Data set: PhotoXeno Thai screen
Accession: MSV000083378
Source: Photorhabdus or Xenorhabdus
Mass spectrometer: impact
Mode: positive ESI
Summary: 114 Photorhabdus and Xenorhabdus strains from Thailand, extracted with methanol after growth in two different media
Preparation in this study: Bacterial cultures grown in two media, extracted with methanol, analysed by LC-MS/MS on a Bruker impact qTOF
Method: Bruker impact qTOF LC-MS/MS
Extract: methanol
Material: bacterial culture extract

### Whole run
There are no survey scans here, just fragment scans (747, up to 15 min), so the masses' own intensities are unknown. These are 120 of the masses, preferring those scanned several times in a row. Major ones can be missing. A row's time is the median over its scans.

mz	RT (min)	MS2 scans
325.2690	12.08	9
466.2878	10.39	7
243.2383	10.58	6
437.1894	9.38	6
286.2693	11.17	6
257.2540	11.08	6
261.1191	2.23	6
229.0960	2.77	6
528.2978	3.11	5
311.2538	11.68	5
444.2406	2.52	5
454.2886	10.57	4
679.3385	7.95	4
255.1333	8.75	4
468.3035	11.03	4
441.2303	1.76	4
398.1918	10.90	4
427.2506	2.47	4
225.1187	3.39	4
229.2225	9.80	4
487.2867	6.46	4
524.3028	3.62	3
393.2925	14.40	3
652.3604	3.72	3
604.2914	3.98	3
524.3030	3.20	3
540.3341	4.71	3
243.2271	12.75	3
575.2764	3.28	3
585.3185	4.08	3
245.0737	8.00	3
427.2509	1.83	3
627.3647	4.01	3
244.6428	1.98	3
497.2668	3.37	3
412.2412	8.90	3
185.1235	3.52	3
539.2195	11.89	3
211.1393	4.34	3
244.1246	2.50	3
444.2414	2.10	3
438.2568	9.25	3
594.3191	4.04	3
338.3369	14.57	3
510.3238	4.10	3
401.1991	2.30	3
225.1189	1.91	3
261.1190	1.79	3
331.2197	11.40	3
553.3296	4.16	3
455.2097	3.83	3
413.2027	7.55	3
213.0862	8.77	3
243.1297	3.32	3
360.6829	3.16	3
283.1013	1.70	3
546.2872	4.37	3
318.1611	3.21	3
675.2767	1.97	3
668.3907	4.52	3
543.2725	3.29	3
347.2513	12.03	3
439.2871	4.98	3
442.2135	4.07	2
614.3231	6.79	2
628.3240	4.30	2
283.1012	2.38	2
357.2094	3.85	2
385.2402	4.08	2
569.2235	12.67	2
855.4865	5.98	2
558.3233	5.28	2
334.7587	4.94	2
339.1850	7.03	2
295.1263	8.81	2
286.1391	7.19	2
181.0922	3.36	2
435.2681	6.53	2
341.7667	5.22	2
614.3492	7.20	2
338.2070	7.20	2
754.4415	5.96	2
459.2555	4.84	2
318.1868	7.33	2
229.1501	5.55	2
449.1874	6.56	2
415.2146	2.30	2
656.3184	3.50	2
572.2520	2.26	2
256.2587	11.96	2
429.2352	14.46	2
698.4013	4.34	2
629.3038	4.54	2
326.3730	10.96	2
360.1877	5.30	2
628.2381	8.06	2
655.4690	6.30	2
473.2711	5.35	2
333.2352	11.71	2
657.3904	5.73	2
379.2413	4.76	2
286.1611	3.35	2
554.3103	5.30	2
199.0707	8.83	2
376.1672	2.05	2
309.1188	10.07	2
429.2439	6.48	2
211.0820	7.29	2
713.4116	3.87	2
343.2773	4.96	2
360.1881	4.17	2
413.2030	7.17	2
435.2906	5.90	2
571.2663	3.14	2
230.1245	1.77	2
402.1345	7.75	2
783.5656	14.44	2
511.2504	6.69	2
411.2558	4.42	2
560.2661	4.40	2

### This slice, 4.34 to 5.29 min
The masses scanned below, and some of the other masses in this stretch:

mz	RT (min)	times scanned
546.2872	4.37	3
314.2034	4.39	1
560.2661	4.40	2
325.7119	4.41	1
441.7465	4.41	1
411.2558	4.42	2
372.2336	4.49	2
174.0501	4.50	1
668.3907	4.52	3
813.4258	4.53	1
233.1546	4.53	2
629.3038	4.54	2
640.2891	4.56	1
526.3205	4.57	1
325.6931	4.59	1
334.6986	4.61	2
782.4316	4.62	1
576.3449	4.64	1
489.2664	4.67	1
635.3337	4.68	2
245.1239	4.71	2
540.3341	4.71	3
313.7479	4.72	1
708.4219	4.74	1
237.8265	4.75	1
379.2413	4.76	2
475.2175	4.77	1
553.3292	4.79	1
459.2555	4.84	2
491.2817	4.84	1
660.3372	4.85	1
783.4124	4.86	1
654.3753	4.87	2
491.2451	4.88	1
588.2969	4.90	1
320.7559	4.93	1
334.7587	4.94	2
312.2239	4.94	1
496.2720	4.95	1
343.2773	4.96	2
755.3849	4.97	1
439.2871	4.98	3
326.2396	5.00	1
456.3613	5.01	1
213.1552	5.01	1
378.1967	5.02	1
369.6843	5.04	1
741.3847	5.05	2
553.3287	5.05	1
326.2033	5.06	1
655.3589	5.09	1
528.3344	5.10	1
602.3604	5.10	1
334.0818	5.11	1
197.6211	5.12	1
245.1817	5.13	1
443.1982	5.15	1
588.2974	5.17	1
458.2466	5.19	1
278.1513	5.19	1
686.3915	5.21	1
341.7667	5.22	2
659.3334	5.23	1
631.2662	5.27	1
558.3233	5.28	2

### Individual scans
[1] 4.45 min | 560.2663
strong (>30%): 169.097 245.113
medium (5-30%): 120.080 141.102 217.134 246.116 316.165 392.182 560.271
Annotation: Likely CC(N)C(=O)N1CCCC1C(=O)NC(Cc1ccccc1)C(=O)N1CCCC1C(=O)NC(CCC(=O)O)C(=O)O or a close isomer (C27H37N5O8, [M+H]+). Confidence 0.78. Likely class: Polypeptides.
Peak formulas, by exact mass:
- 141.102 = C7H13N2O+
- 169.097 = C8H13N2O2+
- 217.134 = C13H17N2O+
- 560.271 = precursor

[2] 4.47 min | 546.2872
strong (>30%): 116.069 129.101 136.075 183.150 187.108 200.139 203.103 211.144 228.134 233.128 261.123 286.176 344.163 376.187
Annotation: Tentatively CC(N)C(=O)NC(C(=O)N1CCCC1C(=O)NC(Cc1ccc(O)cc1)C(=O)N1CCCC1C(=O)O)C(C)C or a related isomer (C27H39N5O7, [M+H]+). Confidence 0.51. Likely class: Polypeptides.
Peak formulas, by exact mass:
- 116.069 = C5H10NO2+
- 129.101 = C6H13N2O+
- 136.075 = C8H10NO+
- 183.150 = C10H19N2O+
- 187.108 = C8H15N2O3+
- 200.139 = C9H18N3O2+
- 203.103 = C8H15N2O4+
- 211.144 = C11H19N2O2+
- 233.128 = C13H17N2O2+

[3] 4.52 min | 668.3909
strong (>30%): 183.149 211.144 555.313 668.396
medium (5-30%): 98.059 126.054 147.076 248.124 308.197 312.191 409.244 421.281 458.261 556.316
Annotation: Tentatively CCC(C)C(N)C(=O)N1CCCC1C(=O)N1CCCC1C(=O)NC(CC(C)C)C(=O)NC(C(=O)NC(CCC(N)=O)C(=O)O)C(C)O or a related isomer (C31H53N7O9, [M+H]+). Confidence 0.52. Likely class: Polypeptides.
Peak formulas, by exact mass:
- 98.059 = C5H8NO+
- 126.054 = C6H8NO2+
- 147.076 = C5H11N2O3+
- 183.149 = C10H19N2O+
- 211.144 = C11H19N2O2+
- 668.396 = precursor
Chance of each structure for C31H53N7O9 [M+H]+:
- CCC(C)C(N)C(=O)N1CCCC1C(=O)N1CCCC1C(=O)NC(CC(C)C)C(=O)NC(C(=O)NC(CCC(N)=O)C(=O)O)C(C)O 0.37
- CCC(C)C(N)C(=O)N1CCCC1C(=O)N1CCCC1C(=O)NC(C(=O)NC(C(=O)NC(CCC(N)=O)C(=O)O)C(C)O)C(C)CC (in silico) 0.03
- none of these 0.60

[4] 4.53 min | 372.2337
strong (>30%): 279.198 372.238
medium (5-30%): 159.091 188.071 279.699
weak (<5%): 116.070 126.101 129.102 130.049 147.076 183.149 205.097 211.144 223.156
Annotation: Low-mass fragments fit 116.070 C5H10NO2+.

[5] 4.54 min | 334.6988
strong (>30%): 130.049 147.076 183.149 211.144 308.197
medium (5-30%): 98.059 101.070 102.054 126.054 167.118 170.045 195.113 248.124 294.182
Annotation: Low-mass fragments fit 102.054 C4H8NO2+, 101.070 C4H9N2O+.

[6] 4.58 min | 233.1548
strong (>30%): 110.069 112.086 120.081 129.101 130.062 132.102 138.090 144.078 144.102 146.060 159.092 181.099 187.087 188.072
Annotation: No annotation.

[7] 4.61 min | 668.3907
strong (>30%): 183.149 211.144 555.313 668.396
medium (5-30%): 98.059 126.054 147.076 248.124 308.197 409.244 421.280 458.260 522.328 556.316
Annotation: Tentatively CCC(C)C(N)C(=O)N1CCCC1C(=O)N1CCCC1C(=O)NC(CC(C)C)C(=O)NC(C(=O)NC(CCC(N)=O)C(=O)O)C(C)O or a related isomer (C31H53N7O9, [M+H]+). Confidence 0.52. Likely class: Polypeptides.
Peak formulas, by exact mass:
- 98.059 = C5H8NO+
- 126.054 = C6H8NO2+
- 147.076 = C5H11N2O3+
- 183.149 = C10H19N2O+
- 211.144 = C11H19N2O2+
- 668.396 = precursor
Chance of each structure for C31H53N7O9 [M+H]+:
- CCC(C)C(N)C(=O)N1CCCC1C(=O)N1CCCC1C(=O)NC(CC(C)C)C(=O)NC(C(=O)NC(CCC(N)=O)C(=O)O)C(C)O 0.37
- CCC(C)C(N)C(=O)N1CCCC1C(=O)N1CCCC1C(=O)NC(C(=O)NC(C(=O)NC(CCC(N)=O)C(=O)O)C(C)O)C(C)CC (in silico) 0.03
- none of these 0.60

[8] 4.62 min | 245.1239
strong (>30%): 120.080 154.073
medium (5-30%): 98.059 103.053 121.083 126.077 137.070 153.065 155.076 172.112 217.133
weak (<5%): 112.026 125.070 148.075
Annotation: Likely cyclo(L-Phe-D-Pro), O=C1NC(Cc2ccccc2)C(=O)N2CCCC12 or a close isomer (C14H16N2O2, [M+H]+). Confidence 0.84. Likely class: Carboxylic acids and derivatives.
Peak formulas, by exact mass:
- 98.059 = C5H8NO+ (loss of C9H9NO)
- 103.053 = C8H7+ (loss of C6H10N2O2)
- 125.070 = C6H9N2O+ (loss of C8H8O)
- 137.070 = C7H9N2O+ (loss of C7H8O)
- 148.075 = C9H10NO+ (loss of C5H7NO)
- 153.065 = C7H9N2O2+ (loss of C7H8)
- 172.112 = C12H14N+ (loss of C2H3NO2)
- 217.133 = C13H17N2O+ (loss of CO)

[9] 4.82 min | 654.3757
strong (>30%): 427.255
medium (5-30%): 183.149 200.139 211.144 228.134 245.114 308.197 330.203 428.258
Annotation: Tentatively CCC(C)C(NC(=O)C(N)CC(N)=O)C(=O)N1CCCC1C(=O)N1CCCC1C(=O)NC(CC(C)C)C(=O)NC(C(=O)O)C(C)O or a related isomer (C30H51N7O9, [M+H]+). Confidence 0.52. Likely class: Polypeptides.
Peak formulas, by exact mass:
- 183.149 = C10H19N2O+
- 211.144 = C11H19N2O2+
Chance of each structure for C30H51N7O9 [M+H]+:
- CCC(C)C(NC(=O)C(N)CC(N)=O)C(=O)N1CCCC1C(=O)N1CCCC1C(=O)NC(CC(C)C)C(=O)NC(C(=O)O)C(C)O 0.37
- CC(C)CC(NC(=O)C1CCCN1C(=O)C1CCCN1C(=O)C(CC(C)C)NC(=O)C(N)CC(N)=O)C(=O)NC(C(=O)O)C(C)O 0.06
- none of these 0.57

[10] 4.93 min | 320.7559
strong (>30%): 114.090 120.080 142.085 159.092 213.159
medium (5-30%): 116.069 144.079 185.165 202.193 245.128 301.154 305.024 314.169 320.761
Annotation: Low-mass fragments fit 116.069 C5H10NO2+.

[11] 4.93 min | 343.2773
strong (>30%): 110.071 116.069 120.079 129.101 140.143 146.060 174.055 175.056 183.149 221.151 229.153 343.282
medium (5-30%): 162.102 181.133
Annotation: C16H35N6O2+; most likely C16H34N6O2 as [M+H]+. No structure assigned. Confidence 0.72.
Peak formulas, by exact mass:
- 110.071 = C5H8N3+
- 116.069 = C5H10NO2+
- 129.101 = C6H13N2O+
- 140.143 = C9H18N+
- 146.060 = C9H8NO+
- 162.102 = C9H12N3+
- 174.055 = C10H8NO2+
- 181.133 = C10H17N2O+ (loss of C6H18N4O)
- 183.149 = C10H19N2O+ (loss of C6H16N4O)
- 343.282 = precursor

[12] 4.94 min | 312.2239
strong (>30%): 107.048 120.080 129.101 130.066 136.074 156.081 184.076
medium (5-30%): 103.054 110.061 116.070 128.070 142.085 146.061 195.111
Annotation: Low-mass fragments fit 116.070 C5H10NO2+.

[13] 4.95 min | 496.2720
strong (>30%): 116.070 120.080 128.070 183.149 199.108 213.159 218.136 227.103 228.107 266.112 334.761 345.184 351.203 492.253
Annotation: C23H38N5O7+; most likely C23H37N5O7 as [M+H]+. No structure assigned. Confidence 0.90. Likely class: Polypeptides. This scan alone may not settle the call.
Peak formulas, by exact mass:
- 116.070 = C5H10NO2+
- 128.070 = C6H10NO2+
- 183.149 = C10H19N2O+
- 213.159 = C11H21N2O2+
- 266.112 = C12H16N3O4+
Chance of each structure for C23H37N5O7 [M+H]+:
- CCC(C)C(NC(=O)C1CCCN1C(=O)CNC(=O)C1CCC(=O)N1)C(=O)NC(C(=O)O)C(C)C (in silico) 0.12
- CC(C)CC(NC(=O)C1CCCN1C(=O)CNC(=O)C1CCC(=O)N1)C(=O)NC(C(=O)O)C(C)C (in silico) 0.03
- none of these 0.85

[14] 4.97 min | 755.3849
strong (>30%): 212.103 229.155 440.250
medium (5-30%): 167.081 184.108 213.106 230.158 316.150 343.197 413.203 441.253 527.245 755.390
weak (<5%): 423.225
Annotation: C33H55N8O12+; most likely C33H54N8O12 as [M+H]+. No structure assigned. Confidence 0.86.
Peak formulas, by exact mass:
- 167.081 = C8H11N2O2+
- 184.108 = C8H14N3O2+
- 212.103 = C9H14N3O3+
- 229.155 = C11H21N2O3+
- 755.390 = precursor

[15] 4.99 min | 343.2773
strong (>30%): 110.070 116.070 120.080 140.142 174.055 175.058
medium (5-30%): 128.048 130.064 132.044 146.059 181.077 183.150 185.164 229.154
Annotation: Ion formula probably C16H35N6O2+. This scan alone may not settle the call. Confidence 0.75.
Peak formulas, by exact mass:
- 110.070 = C5H8N3+
- 116.070 = C5H10NO2+
- 128.048 = C9H6N+
- 130.064 = C9H8N+
- 132.044 = C8H6NO+
- 140.142 = C9H18N+
- 146.059 = C9H8NO+
- 174.055 = C10H8NO2+
- 181.077 = C12H9N2+
- 183.150 = C10H19N2O+ (loss of C6H16N4O)
- 185.164 = C10H21N2O+ (loss of C6H14N4O)

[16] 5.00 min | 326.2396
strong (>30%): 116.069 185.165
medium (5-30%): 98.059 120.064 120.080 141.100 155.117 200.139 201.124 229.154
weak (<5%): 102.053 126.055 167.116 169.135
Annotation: Low-mass fragments fit 120.064 C4H10NO3+, 116.069 C5H10NO2+. Ranked ion formulas (unconfirmed): C17H32N3O3+, score 0.11.

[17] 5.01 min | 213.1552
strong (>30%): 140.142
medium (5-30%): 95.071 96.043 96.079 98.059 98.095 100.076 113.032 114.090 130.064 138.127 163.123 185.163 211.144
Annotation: Low-mass fragments fit 140.142 C9H18N+.

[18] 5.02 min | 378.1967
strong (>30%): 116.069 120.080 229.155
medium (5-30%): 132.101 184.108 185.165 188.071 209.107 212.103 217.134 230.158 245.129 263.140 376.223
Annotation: Ion formula probably C19H28N3O5+. This scan alone may not settle the call. Confidence 0.75.
Peak formulas, by exact mass:
- 116.069 = C5H10NO2+
- 132.101 = C6H14NO2+
- 184.108 = C8H14N3O2+ (loss of C11H14O3)
- 185.165 = C10H21N2O+ (loss of C9H7NO4)
- 188.071 = C11H10NO2+ (loss of C8H18N2O3)
- 212.103 = C9H14N3O3+ (loss of C10H14O2)
- 217.134 = C13H17N2O+ (loss of C6H11NO4)
- 245.129 = C14H17N2O2+ (loss of C5H11NO3)

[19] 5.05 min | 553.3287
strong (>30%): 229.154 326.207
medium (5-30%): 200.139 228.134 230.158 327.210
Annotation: Tentatively CCC(C)C(NC(=O)C(N)CC(N)=O)C(=O)N1CCCC1C(=O)N1CCCC1C(=O)NC(CC(C)C)C(=O)O or a related isomer (C26H44N6O7, [M+H]+). Confidence 0.52. Likely class: Polypeptides.
Peak formulas, by exact mass:
- 200.139 = C9H18N3O2+
- 229.154 = C11H21N2O3+

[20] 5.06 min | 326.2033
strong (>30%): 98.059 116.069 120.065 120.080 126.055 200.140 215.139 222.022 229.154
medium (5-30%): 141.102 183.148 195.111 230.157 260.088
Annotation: C16H28N3O4+; most likely C16H27N3O4 as [M+H]+. No structure assigned. Confidence 0.77.
Peak formulas, by exact mass:
- 98.059 = C5H8NO+
- 116.069 = C5H10NO2+
- 120.065 = C4H10NO3+
- 126.055 = C6H8NO2+
- 141.102 = C7H13N2O+ (loss of C9H15NO3)
- 183.148 = C10H19N2O+ (loss of C6H9NO3)
- 195.111 = C10H15N2O2+ (loss of C6H13NO2)
- 215.139 = C10H19N2O3+ (loss of C6H9NO)
- 229.154 = C11H21N2O3+ (loss of C5H7NO)

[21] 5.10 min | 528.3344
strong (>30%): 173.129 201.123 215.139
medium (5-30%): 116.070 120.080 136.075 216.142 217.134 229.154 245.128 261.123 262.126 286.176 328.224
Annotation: C25H46N5O7+; most likely C25H45N5O7 as [M+H]+. No structure assigned. Confidence 0.77.
Peak formulas, by exact mass:
- 116.070 = C5H10NO2+
- 136.075 = C8H10NO+
- 173.129 = C8H17N2O2+
- 201.123 = C9H17N2O3+
- 215.139 = C10H19N2O3+
- 217.134 = C13H17N2O+
- 229.154 = C11H21N2O3+
- 328.224 = C16H30N3O4+

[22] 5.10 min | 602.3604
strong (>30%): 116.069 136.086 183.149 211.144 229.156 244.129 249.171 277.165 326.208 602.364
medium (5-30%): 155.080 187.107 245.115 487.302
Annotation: C30H48N7O6+; most likely C30H47N7O6 as [M+H]+. No structure assigned. Confidence 0.89. Likely class: Polypeptides. This scan alone may not settle the call.
Peak formulas, by exact mass:
- 136.086 = C7H10N3+
- 155.080 = C7H11N2O2+
- 183.149 = C10H19N2O+
- 187.107 = C8H15N2O3+
- 211.144 = C11H19N2O2+
- 249.171 = C13H21N4O+
- 602.364 = precursor

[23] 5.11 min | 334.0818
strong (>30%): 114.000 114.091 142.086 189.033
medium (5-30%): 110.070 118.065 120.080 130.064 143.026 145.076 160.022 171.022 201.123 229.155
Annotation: Ranked ion formulas (unconfirmed): C15H16N3O4S+, score 0.21.

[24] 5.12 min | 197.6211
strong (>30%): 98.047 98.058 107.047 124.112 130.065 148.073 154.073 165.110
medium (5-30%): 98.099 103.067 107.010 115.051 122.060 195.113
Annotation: Unassigned.

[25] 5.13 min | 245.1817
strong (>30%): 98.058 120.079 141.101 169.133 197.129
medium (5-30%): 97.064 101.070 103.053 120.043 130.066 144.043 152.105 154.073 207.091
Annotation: Ranked ion formulas (unconfirmed): C12H25N2O3+, score 0.19.

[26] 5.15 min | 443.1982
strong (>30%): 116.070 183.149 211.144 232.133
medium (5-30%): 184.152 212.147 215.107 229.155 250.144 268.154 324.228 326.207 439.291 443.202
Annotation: Likely Amicoumacin B, CC(C)CC(NC(=O)C(O)C(O)C(N)CC(=O)O)C(O)Cc1cccc(O)c1C(=O)O (C20H30N2O9, [M+H]+). Confidence 0.75. Likely class: Carboxylic acids and derivatives.
Peak formulas, by exact mass:
- 116.070 = C5H10NO2+
- 183.149 = C10H19N2O+
- 211.144 = C11H19N2O2+
- 215.107 = C14H15O2+
- 229.155 = C11H21N2O3+
- 232.133 = C14H18NO2+
- 250.144 = C14H20NO3+ (loss of C6H11NO6)
- 268.154 = C14H22NO4+ (*NC(CC(C)C)C(O)Cc1cccc(O)c1C(=O)O)
- 443.202 = precursor
Chance of each structure for C20H30N2O9 [M+H]+:
- Amicoumacin B, CC(C)CC(NC(=O)C(O)C(O)C(N)CC(=O)O)C(O)Cc1cccc(O)c1C(=O)O 0.75
- none of these 0.25

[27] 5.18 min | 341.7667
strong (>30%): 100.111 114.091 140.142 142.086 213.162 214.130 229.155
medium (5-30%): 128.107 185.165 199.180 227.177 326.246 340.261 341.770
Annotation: Low-mass fragments fit 140.142 C9H18N+, 100.111 C6H14N+.

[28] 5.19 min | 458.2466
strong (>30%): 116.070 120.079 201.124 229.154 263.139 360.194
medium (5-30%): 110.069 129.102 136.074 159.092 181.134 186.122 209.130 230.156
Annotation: Ion formula probably C22H32N7O4+. This scan alone may not settle the call. Confidence 0.66.
Peak formulas, by exact mass:
- 110.069 = C5H8N3+
- 116.070 = C5H10NO2+
- 129.102 = C6H13N2O+
- 136.074 = C8H10NO+
- 159.092 = C10H11N2+
- 181.134 = C10H17N2O+
- 186.122 = C8H16N3O2+
- 229.154 = C11H21N2O3+

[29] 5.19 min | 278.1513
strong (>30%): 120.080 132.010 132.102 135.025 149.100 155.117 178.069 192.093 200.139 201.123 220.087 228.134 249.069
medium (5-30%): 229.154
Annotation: Ranked ion formulas (unconfirmed): C11H24N3O3S+, score 0.14.

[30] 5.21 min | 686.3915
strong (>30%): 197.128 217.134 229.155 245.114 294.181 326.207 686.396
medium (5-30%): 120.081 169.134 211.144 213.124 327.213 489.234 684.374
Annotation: Tentatively CCC(C)C(NC(=O)C1CCCN1C(=O)C(Cc1ccccc1)NC(=O)C1CCCN1C(=O)CNC(=O)C(N)CCCNC(=N)N)C(=O)O or a related isomer (C33H51N9O7, [M+H]+). Confidence 0.52. Likely class: Polypeptides. This scan alone may not settle the call.
Peak formulas, by exact mass:
- 169.134 = C9H17N2O+
- 197.128 = C10H17N2O2+
- 211.144 = C11H19N2O2+
- 213.124 = C10H17N2O3+
- 217.134 = C13H17N2O+
- 229.155 = C11H21N2O3+
- 489.234 = C24H33N4O7+ (loss of C9H19N5)
- 686.396 = precursor

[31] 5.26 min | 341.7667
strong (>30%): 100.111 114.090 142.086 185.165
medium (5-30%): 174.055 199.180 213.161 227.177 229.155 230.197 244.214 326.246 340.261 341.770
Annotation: Low-mass fragments fit 100.111 C6H14N+.

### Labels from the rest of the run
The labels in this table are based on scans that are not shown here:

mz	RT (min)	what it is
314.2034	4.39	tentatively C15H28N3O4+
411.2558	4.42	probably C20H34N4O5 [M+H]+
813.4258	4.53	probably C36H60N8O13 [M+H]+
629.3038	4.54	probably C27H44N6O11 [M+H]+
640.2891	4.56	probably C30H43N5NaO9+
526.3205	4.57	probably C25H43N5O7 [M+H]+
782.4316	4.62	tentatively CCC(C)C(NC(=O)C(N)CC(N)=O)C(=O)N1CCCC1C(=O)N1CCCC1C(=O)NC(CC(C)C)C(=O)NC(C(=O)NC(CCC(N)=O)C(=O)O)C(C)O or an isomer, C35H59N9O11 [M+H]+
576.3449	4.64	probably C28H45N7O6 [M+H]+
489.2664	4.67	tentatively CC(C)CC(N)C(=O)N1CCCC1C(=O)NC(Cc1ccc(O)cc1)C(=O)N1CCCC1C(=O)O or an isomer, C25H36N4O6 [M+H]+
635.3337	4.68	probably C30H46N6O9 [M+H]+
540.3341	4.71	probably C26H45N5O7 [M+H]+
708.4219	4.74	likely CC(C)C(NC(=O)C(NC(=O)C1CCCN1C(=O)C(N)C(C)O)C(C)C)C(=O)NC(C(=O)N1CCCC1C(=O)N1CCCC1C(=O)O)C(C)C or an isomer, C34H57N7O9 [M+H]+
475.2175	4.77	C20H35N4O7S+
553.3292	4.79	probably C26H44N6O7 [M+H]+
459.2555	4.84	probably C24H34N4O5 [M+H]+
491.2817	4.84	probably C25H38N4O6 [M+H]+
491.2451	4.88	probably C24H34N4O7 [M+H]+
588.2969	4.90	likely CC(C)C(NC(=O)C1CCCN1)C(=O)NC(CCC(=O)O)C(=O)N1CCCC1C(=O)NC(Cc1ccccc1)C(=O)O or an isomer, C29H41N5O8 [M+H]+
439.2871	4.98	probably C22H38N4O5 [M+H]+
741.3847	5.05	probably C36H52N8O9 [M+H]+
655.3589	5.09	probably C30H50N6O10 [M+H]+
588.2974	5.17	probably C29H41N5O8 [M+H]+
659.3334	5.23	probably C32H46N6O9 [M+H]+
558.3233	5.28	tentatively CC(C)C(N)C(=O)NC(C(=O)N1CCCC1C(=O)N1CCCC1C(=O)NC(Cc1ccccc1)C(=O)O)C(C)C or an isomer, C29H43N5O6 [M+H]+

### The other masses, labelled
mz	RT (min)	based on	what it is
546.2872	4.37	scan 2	tentatively CC(N)C(=O)NC(C(=O)N1CCCC1C(=O)NC(Cc1ccc(O)cc1)C(=O)N1CCCC1C(=O)O)C(C)C or an isomer, C27H39N5O7 [M+H]+
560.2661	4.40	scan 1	likely CC(N)C(=O)N1CCCC1C(=O)NC(Cc1ccccc1)C(=O)N1CCCC1C(=O)NC(CCC(=O)O)C(=O)O or an isomer, C27H37N5O8 [M+H]+
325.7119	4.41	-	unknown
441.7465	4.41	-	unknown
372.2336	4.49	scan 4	unknown
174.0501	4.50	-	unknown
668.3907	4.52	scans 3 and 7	tentatively CCC(C)C(N)C(=O)N1CCCC1C(=O)N1CCCC1C(=O)NC(CC(C)C)C(=O)NC(C(=O)NC(CCC(N)=O)C(=O)O)C(C)O or an isomer, C31H53N7O9 [M+H]+
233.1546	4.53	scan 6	unknown
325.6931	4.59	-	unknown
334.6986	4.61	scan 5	unknown
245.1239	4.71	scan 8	likely cyclo(L-Phe-D-Pro) or an isomer, C14H16N2O2 [M+H]+
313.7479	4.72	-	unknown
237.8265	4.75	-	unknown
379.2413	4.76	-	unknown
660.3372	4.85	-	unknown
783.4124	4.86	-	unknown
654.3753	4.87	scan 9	tentatively CCC(C)C(NC(=O)C(N)CC(N)=O)C(=O)N1CCCC1C(=O)N1CCCC1C(=O)NC(CC(C)C)C(=O)NC(C(=O)O)C(C)O or an isomer, C30H51N7O9 [M+H]+
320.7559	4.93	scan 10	unknown
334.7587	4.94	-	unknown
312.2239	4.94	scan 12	unknown
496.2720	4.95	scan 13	probably C23H37N5O7 [M+H]+
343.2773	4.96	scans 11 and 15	probably C16H34N6O2 [M+H]+
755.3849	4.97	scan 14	probably C33H54N8O12 [M+H]+
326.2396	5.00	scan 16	unknown
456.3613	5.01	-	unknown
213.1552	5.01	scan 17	unknown
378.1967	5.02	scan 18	tentatively C19H28N3O5+
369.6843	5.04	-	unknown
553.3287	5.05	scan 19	tentatively CCC(C)C(NC(=O)C(N)CC(N)=O)C(=O)N1CCCC1C(=O)N1CCCC1C(=O)NC(CC(C)C)C(=O)O or an isomer, C26H44N6O7 [M+H]+
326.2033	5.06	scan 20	probably C16H27N3O4 [M+H]+
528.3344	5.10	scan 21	probably C25H45N5O7 [M+H]+
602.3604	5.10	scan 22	probably C30H47N7O6 [M+H]+
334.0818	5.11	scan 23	unknown
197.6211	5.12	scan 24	unknown
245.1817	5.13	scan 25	unknown
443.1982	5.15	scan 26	likely Amicoumacin B, C20H30N2O9 [M+H]+
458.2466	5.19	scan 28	tentatively C22H32N7O4+
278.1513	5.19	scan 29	unknown
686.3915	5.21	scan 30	tentatively CCC(C)C(NC(=O)C1CCCN1C(=O)C(Cc1ccccc1)NC(=O)C1CCCN1C(=O)CNC(=O)C(N)CCCNC(=N)N)C(=O)O or an isomer, C33H51N9O7 [M+H]+
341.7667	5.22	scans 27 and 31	unknown
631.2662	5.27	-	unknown